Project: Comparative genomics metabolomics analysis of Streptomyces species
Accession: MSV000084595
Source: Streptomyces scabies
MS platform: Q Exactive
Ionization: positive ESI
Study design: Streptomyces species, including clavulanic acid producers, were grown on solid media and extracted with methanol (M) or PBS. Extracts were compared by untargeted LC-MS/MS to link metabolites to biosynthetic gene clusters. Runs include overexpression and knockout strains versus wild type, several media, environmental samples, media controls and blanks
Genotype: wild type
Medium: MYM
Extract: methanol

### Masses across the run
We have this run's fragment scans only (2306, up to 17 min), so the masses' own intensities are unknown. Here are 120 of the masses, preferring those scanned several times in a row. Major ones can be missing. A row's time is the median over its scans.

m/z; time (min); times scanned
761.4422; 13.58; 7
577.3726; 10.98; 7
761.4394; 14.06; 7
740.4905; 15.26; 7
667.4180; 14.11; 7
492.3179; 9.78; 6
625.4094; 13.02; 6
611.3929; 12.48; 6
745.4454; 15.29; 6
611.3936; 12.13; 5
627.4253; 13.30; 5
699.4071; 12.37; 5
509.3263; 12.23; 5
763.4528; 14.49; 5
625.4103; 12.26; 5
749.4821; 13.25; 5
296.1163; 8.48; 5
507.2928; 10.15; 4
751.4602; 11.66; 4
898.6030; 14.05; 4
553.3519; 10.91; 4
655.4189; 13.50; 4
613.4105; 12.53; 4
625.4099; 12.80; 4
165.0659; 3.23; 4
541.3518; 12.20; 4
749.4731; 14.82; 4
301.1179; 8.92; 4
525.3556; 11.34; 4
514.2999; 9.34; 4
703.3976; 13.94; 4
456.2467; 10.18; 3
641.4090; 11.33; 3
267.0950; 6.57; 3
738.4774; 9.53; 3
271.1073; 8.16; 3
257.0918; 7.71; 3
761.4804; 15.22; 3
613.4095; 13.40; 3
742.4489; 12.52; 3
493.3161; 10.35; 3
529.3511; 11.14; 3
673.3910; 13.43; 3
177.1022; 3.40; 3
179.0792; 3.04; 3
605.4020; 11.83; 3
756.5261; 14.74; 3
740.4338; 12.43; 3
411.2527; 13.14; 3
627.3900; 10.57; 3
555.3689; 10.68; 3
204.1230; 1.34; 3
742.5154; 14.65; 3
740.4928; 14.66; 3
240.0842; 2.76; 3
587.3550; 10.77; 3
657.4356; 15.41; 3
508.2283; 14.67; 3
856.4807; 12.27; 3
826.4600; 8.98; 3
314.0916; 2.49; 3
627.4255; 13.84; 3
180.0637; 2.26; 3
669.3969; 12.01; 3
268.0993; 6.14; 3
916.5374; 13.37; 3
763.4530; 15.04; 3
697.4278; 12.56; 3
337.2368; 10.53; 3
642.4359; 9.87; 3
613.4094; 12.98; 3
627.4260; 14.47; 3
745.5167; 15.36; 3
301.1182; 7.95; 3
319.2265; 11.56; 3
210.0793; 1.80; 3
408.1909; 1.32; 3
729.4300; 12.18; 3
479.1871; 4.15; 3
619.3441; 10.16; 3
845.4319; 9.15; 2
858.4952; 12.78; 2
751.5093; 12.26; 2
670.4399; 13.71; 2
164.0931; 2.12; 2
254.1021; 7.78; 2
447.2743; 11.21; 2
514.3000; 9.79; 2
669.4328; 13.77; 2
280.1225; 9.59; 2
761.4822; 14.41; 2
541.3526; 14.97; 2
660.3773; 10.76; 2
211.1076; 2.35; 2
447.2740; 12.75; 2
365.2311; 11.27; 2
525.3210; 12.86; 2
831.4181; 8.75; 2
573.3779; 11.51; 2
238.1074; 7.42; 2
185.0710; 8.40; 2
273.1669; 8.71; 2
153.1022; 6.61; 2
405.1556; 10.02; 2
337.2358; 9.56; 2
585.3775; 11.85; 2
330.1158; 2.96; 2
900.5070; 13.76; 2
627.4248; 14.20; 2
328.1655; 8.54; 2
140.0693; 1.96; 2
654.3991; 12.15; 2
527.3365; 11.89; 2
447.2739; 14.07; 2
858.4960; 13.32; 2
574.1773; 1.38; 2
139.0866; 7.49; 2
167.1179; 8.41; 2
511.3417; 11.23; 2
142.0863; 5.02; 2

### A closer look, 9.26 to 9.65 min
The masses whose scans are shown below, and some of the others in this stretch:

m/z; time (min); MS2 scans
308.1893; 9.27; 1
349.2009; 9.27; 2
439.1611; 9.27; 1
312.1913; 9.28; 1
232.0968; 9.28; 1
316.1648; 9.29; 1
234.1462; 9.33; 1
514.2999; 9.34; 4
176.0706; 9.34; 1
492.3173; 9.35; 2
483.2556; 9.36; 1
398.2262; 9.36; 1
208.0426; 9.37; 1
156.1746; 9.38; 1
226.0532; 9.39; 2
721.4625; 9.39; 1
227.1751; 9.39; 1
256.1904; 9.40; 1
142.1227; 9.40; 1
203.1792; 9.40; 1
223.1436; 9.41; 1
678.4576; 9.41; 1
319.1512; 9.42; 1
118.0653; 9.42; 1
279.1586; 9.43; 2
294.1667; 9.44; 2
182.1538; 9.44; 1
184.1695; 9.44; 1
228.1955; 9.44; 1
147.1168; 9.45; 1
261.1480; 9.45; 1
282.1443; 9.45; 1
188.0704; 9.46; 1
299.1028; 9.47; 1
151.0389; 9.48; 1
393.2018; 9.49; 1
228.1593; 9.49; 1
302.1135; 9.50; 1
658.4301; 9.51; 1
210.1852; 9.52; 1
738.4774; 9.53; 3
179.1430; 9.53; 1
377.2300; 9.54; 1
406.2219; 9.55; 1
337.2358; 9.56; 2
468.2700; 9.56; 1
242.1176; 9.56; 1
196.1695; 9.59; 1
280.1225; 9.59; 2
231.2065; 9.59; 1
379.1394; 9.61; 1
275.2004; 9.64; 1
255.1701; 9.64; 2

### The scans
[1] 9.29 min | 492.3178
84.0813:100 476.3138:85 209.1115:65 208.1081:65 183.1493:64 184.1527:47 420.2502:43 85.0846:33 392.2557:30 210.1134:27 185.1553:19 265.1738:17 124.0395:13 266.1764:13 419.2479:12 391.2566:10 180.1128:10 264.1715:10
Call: Small ions: 124.0395 C6H6NO2+, 84.0813 C5H10N+. Commonly read as 84.0813 (lysine or pipecolate immonium), though other structures fit.

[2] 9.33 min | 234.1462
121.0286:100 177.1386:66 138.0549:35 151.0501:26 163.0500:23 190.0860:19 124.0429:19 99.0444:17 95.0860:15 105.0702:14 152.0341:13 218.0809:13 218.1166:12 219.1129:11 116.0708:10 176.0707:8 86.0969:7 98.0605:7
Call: The ion is C12H21NNaO2+. This ion alone may not settle the call.

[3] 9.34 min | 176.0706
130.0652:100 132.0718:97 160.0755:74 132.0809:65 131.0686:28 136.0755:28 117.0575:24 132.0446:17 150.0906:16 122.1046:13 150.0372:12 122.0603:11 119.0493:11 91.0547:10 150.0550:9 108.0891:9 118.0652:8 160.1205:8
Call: C10H10NO2+; most likely C10H9NO2 as [M+H]+. No structure assigned. (p = 0.78).
Annotated peaks: 91.0547 C7H7+ (loss of C3H3NO2); 117.0575 C8H7N+•; 118.0652 C8H8N+ (loss of C2H2O2); 119.0493 C8H7O+ (loss of C2H3NO); 122.0603 C7H8NO+ (loss of C3H2O); 130.0652 C9H8N+ (loss of CH2O2); 132.0446 C8H6NO+ (loss of C2H4O); 132.0809 C9H10N+ (loss of CO2); 150.0550 C8H8NO2+ (loss of C2H2)

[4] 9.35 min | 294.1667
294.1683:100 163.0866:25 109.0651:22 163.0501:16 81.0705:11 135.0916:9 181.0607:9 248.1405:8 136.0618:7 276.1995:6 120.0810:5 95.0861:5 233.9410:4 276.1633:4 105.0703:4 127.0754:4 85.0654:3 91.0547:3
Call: Best ion formula, uncertain: C14H25NNaO4+. This ion alone may not settle the call.

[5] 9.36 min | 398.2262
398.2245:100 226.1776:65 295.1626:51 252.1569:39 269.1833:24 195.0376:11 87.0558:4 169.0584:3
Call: Neutral losses: C5H7NO3 to 269.1833. Small ions: 87.0558 C3H7N2O+.

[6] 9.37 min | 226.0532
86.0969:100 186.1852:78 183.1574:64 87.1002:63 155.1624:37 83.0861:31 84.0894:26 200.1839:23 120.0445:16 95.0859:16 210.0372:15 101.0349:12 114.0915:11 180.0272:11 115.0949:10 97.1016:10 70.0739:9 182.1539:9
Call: The ion is C10H12NO3S+. This scan alone may not settle the call. Some main peaks are unassigned, so the spectrum may be mixed.

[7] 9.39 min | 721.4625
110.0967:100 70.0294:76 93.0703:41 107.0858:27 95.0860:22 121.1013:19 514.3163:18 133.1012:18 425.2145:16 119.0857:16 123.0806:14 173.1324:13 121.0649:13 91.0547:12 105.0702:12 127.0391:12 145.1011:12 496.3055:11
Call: Small ions: 173.1324 C13H17+, 145.1011 C11H13+, 133.1012 C10H13+, 127.0391 C6H7O3+, 123.0806 C8H11O+, 121.1013 C9H13+, 121.0649 C8H9O+, 119.0857 C9H11+, 110.0967 C7H12N+, 107.0858 C8H11+, 105.0702 C8H9+, 95.0860 C7H11+, 93.0703 C7H9+, 91.0547 C7H7+.

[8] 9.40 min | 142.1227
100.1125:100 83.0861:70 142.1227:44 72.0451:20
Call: C8H16NO+; most likely C8H15NO as [M+H]+. No structure assigned. (p = 0.71).
Annotated peaks: 72.0451 C3H6NO+ (loss of C5H10); 83.0861 C6H11+ (loss of C2H5NO); 100.1125 C6H14N+ (loss of C2H2O); 142.1227 precursor

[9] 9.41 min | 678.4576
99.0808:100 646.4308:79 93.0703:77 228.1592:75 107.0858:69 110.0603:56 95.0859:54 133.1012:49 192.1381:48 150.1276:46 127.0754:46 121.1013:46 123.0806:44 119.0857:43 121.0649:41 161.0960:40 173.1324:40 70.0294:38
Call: Best ion formula, uncertain: C38H64NO9+. (p = 0.74).
Annotated peaks: 70.0294 C3H4NO+; 93.0703 C7H9+; 95.0859 C7H11+; 99.0808 C6H11O+; 107.0858 C8H11+; 110.0603 C6H8NO+; 119.0857 C9H11+; 121.0649 C8H9O+; 121.1013 C9H13+; 123.0806 C8H11O+; 127.0754 C7H11O2+; 133.1012 C10H13+; 150.1276 C10H16N+; 161.0960 C11H13O+; 173.1324 C13H17+; 192.1381 C12H18NO+; 228.1592 C12H22NO3+; 646.4308 C37H60NO8+ (loss of CH4O)

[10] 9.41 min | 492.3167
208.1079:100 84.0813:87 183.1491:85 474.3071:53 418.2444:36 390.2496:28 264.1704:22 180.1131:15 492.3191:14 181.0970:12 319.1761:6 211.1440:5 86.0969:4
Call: Neutral losses: H2O to 474.3071. Small ions: 84.0813 C5H10N+. Commonly read as 84.0813 (lysine or pipecolate immonium), though other structures fit.

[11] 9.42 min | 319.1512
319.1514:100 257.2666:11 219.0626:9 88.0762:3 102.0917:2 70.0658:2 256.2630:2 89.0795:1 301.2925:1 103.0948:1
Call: Small ions: 102.0917 C5H12NO+, 88.0762 C4H10NO+.

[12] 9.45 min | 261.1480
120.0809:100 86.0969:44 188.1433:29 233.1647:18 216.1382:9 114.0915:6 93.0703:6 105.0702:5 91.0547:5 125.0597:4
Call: Small ions: 114.0915 C6H12NO+, 105.0702 C8H9+, 93.0703 C7H9+, 86.0969 C5H12N+. Commonly read as 86.0969 (leucine or isoleucine immonium), though other structures fit.

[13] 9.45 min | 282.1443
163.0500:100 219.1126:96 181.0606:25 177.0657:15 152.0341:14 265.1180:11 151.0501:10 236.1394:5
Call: C13H20N3O4+; most likely C13H19N3O4 as [M+H]+. No structure assigned. (p = 0.76). Likely class: Carboxylic acids and derivatives.
Annotated peaks: 151.0501 C7H7N2O2+ (loss of C6H13NO2); 152.0341 C7H6NO3+ (loss of C6H14N2O); 163.0500 C8H7N2O2+ (loss of C5H13NO2); 177.0657 C9H9N2O2+ (loss of C4H11NO2); 181.0606 C8H9N2O3+ (loss of C5H11NO); 219.1126 C12H15N2O2+ (loss of CH5NO2); 236.1394 C12H18N3O2+ (loss of CH2O2); 265.1180 C13H17N2O4+ (loss of NH3)

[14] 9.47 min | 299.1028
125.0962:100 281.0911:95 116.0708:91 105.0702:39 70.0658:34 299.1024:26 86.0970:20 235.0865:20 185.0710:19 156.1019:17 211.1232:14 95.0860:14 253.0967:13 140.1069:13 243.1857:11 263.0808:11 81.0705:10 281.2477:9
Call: C16H15N2O4+; most likely C16H14N2O4 as [M+H]+. No structure assigned.

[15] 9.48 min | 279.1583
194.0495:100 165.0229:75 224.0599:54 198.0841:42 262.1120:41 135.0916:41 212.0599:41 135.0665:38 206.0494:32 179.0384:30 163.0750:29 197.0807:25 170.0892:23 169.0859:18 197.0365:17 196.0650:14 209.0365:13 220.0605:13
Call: Best ion formula, uncertain: C16H23O4+. This scan alone may not settle the call. Some main peaks are unassigned, so the spectrum may be mixed.

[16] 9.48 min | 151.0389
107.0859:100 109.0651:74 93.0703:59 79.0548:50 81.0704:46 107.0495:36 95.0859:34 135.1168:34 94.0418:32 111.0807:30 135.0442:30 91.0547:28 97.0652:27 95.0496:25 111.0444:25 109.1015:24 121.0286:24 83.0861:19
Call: Best ion formula, uncertain: C8H7O3+. Some main peaks are unassigned, so the spectrum may be mixed.

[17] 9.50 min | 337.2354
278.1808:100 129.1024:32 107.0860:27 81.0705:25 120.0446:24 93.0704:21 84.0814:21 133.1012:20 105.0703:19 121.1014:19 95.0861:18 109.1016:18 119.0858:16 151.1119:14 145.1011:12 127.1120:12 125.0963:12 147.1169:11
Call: Small ions: 147.1169 C11H15+, 145.1011 C11H13+, 133.1012 C10H13+, 129.1024 C6H13N2O+, 127.1120 C8H15O+, 125.0963 C8H13O+, 121.1014 C9H13+, 119.0858 C9H11+, 109.1016 C8H13+, 107.0860 C8H11+, 105.0703 C8H9+, 95.0861 C7H11+, 93.0704 C7H9+, 84.0814 C5H10N+. Commonly read as 84.0814 (lysine or pipecolate immonium), though other structures fit.

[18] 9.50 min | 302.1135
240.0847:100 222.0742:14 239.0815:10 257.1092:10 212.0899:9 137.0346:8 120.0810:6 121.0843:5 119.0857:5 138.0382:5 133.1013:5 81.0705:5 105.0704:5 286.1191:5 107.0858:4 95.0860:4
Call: Small ions: 120.0810 C8H10N+, 119.0857 C9H11+.

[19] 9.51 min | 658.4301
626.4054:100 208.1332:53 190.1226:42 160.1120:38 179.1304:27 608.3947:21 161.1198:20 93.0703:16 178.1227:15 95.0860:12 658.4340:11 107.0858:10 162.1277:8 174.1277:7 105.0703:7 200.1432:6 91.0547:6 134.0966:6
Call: Formula candidates: C38H60NO8+ 0.25. Neutral losses: CH4O to 626.4054. Small ions: 174.1277 C12H16N+, 162.1277 C11H16N+, 160.1120 C11H14N+, 134.0966 C9H12N+, 107.0858 C8H11+, 105.0703 C8H9+, 95.0860 C7H11+, 93.0703 C7H9+, 91.0547 C7H7+.

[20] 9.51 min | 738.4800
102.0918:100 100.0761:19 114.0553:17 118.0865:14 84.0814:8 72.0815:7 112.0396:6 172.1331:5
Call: Formula candidates: C40H68NO11+ 0.19. Small ions: 118.0865 C5H12NO2+, 114.0553 C5H8NO2+, 112.0396 C5H6NO2+, 102.0918 C5H12NO+, 100.0761 C5H10NO+, 84.0814 C5H10N+.

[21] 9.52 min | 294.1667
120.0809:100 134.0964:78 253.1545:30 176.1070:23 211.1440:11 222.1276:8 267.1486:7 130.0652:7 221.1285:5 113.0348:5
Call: No confident match or formula.

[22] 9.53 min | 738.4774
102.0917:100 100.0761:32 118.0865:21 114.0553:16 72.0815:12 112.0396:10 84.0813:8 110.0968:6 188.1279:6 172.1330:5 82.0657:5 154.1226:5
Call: Formula candidates: C40H68NO11+ 0.41. Small ions: 172.1330 C9H18NO2+, 118.0865 C5H12NO2+, 114.0553 C5H8NO2+, 112.0396 C5H6NO2+, 110.0968 C7H12N+, 102.0917 C5H12NO+, 100.0761 C5H10NO+, 84.0813 C5H10N+.

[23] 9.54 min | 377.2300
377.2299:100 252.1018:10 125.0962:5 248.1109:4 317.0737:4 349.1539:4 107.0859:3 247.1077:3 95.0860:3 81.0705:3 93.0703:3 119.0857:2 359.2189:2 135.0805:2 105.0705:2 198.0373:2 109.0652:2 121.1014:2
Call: Small ions: 135.0805 C9H11O+, 125.0962 C8H13O+, 121.1014 C9H13+, 119.0857 C9H11+, 109.0652 C7H9O+, 107.0859 C8H11+, 95.0860 C7H11+, 93.0703 C7H9+, 81.0705 C6H9+.

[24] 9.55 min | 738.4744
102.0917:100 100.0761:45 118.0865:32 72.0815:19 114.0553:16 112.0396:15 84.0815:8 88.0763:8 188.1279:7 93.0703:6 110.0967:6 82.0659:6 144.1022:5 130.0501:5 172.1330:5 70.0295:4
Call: Small ions: 144.1022 C7H14NO2+, 118.0865 C5H12NO2+, 114.0553 C5H8NO2+, 112.0396 C5H6NO2+, 110.0967 C7H12N+, 102.0917 C5H12NO+, 100.0761 C5H10NO+, 93.0703 C7H9+, 88.0763 C4H10NO+.

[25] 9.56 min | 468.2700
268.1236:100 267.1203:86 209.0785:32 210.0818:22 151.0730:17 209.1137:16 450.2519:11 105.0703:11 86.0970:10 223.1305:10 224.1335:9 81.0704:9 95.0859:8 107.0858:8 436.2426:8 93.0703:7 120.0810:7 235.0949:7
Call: Small ions: 120.0810 C8H10N+, 107.0858 C8H11+, 105.0703 C8H9+, 95.0859 C7H11+, 93.0703 C7H9+, 86.0970 C5H12N+, 81.0704 C6H9+.

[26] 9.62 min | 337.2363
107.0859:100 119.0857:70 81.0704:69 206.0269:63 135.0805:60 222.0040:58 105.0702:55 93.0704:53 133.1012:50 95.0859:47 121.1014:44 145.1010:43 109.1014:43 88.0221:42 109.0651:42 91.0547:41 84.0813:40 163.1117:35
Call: Small ions: 163.1117 C11H15O+, 145.1010 C11H13+, 135.0805 C9H11O+, 133.1012 C10H13+, 121.1014 C9H13+, 119.0857 C9H11+, 109.1014 C8H13+, 109.0651 C7H9O+, 107.0859 C8H11+, 105.0702 C8H9+, 95.0859 C7H11+, 93.0704 C7H9+, 91.0547 C7H7+, 84.0813 C5H10N+, 81.0704 C6H9+. Commonly read as 91.0547 (benzyl or tropylium), 84.0813 (lysine or pipecolate immonium), though other structures fit.

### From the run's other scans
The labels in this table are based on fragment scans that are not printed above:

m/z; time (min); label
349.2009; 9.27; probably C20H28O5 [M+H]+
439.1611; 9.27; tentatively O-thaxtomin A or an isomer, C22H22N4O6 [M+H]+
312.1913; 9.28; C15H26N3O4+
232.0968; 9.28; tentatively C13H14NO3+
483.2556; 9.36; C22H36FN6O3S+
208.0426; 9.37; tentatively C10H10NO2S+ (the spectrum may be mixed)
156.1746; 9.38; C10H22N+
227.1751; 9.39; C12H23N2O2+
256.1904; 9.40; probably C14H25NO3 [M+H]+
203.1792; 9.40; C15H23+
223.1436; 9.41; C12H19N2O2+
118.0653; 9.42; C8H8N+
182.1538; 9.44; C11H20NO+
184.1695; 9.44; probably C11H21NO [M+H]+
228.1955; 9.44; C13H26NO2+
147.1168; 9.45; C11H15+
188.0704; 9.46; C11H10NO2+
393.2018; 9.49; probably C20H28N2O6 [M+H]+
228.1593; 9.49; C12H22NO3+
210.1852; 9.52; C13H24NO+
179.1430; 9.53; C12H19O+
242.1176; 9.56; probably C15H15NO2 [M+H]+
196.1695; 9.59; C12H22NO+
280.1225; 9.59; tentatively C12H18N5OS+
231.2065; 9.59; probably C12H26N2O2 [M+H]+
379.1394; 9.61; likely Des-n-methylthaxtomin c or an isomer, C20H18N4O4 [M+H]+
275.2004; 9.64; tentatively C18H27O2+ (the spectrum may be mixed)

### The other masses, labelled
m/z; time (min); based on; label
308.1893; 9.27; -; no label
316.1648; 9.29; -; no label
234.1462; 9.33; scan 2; probably C12H21NNaO2+
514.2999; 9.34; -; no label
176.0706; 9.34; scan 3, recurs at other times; probably C10H9NO2 [M+H]+ (perhaps background, or a peak's tail)
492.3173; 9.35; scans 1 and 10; no label
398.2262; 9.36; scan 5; no label
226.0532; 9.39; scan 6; probably C10H12NO3S+ (the spectrum may be mixed)
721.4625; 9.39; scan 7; no label
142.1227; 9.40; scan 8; probably C8H15NO [M+H]+
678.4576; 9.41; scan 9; tentatively C38H64NO9+
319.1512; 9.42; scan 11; no label
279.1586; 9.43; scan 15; tentatively C16H23O4+ (the spectrum may be mixed)
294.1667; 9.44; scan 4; tentatively C14H25NNaO4+
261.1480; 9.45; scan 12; no label
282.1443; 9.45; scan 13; probably C13H19N3O4 [M+H]+
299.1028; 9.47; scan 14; probably C16H14N2O4 [M+H]+
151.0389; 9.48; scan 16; tentatively C8H7O3+ (the spectrum may be mixed)
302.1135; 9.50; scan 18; no label
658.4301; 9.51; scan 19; no label
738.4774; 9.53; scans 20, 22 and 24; no label
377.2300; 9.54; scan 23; no label
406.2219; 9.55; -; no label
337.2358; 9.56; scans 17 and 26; no label
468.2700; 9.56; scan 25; no label
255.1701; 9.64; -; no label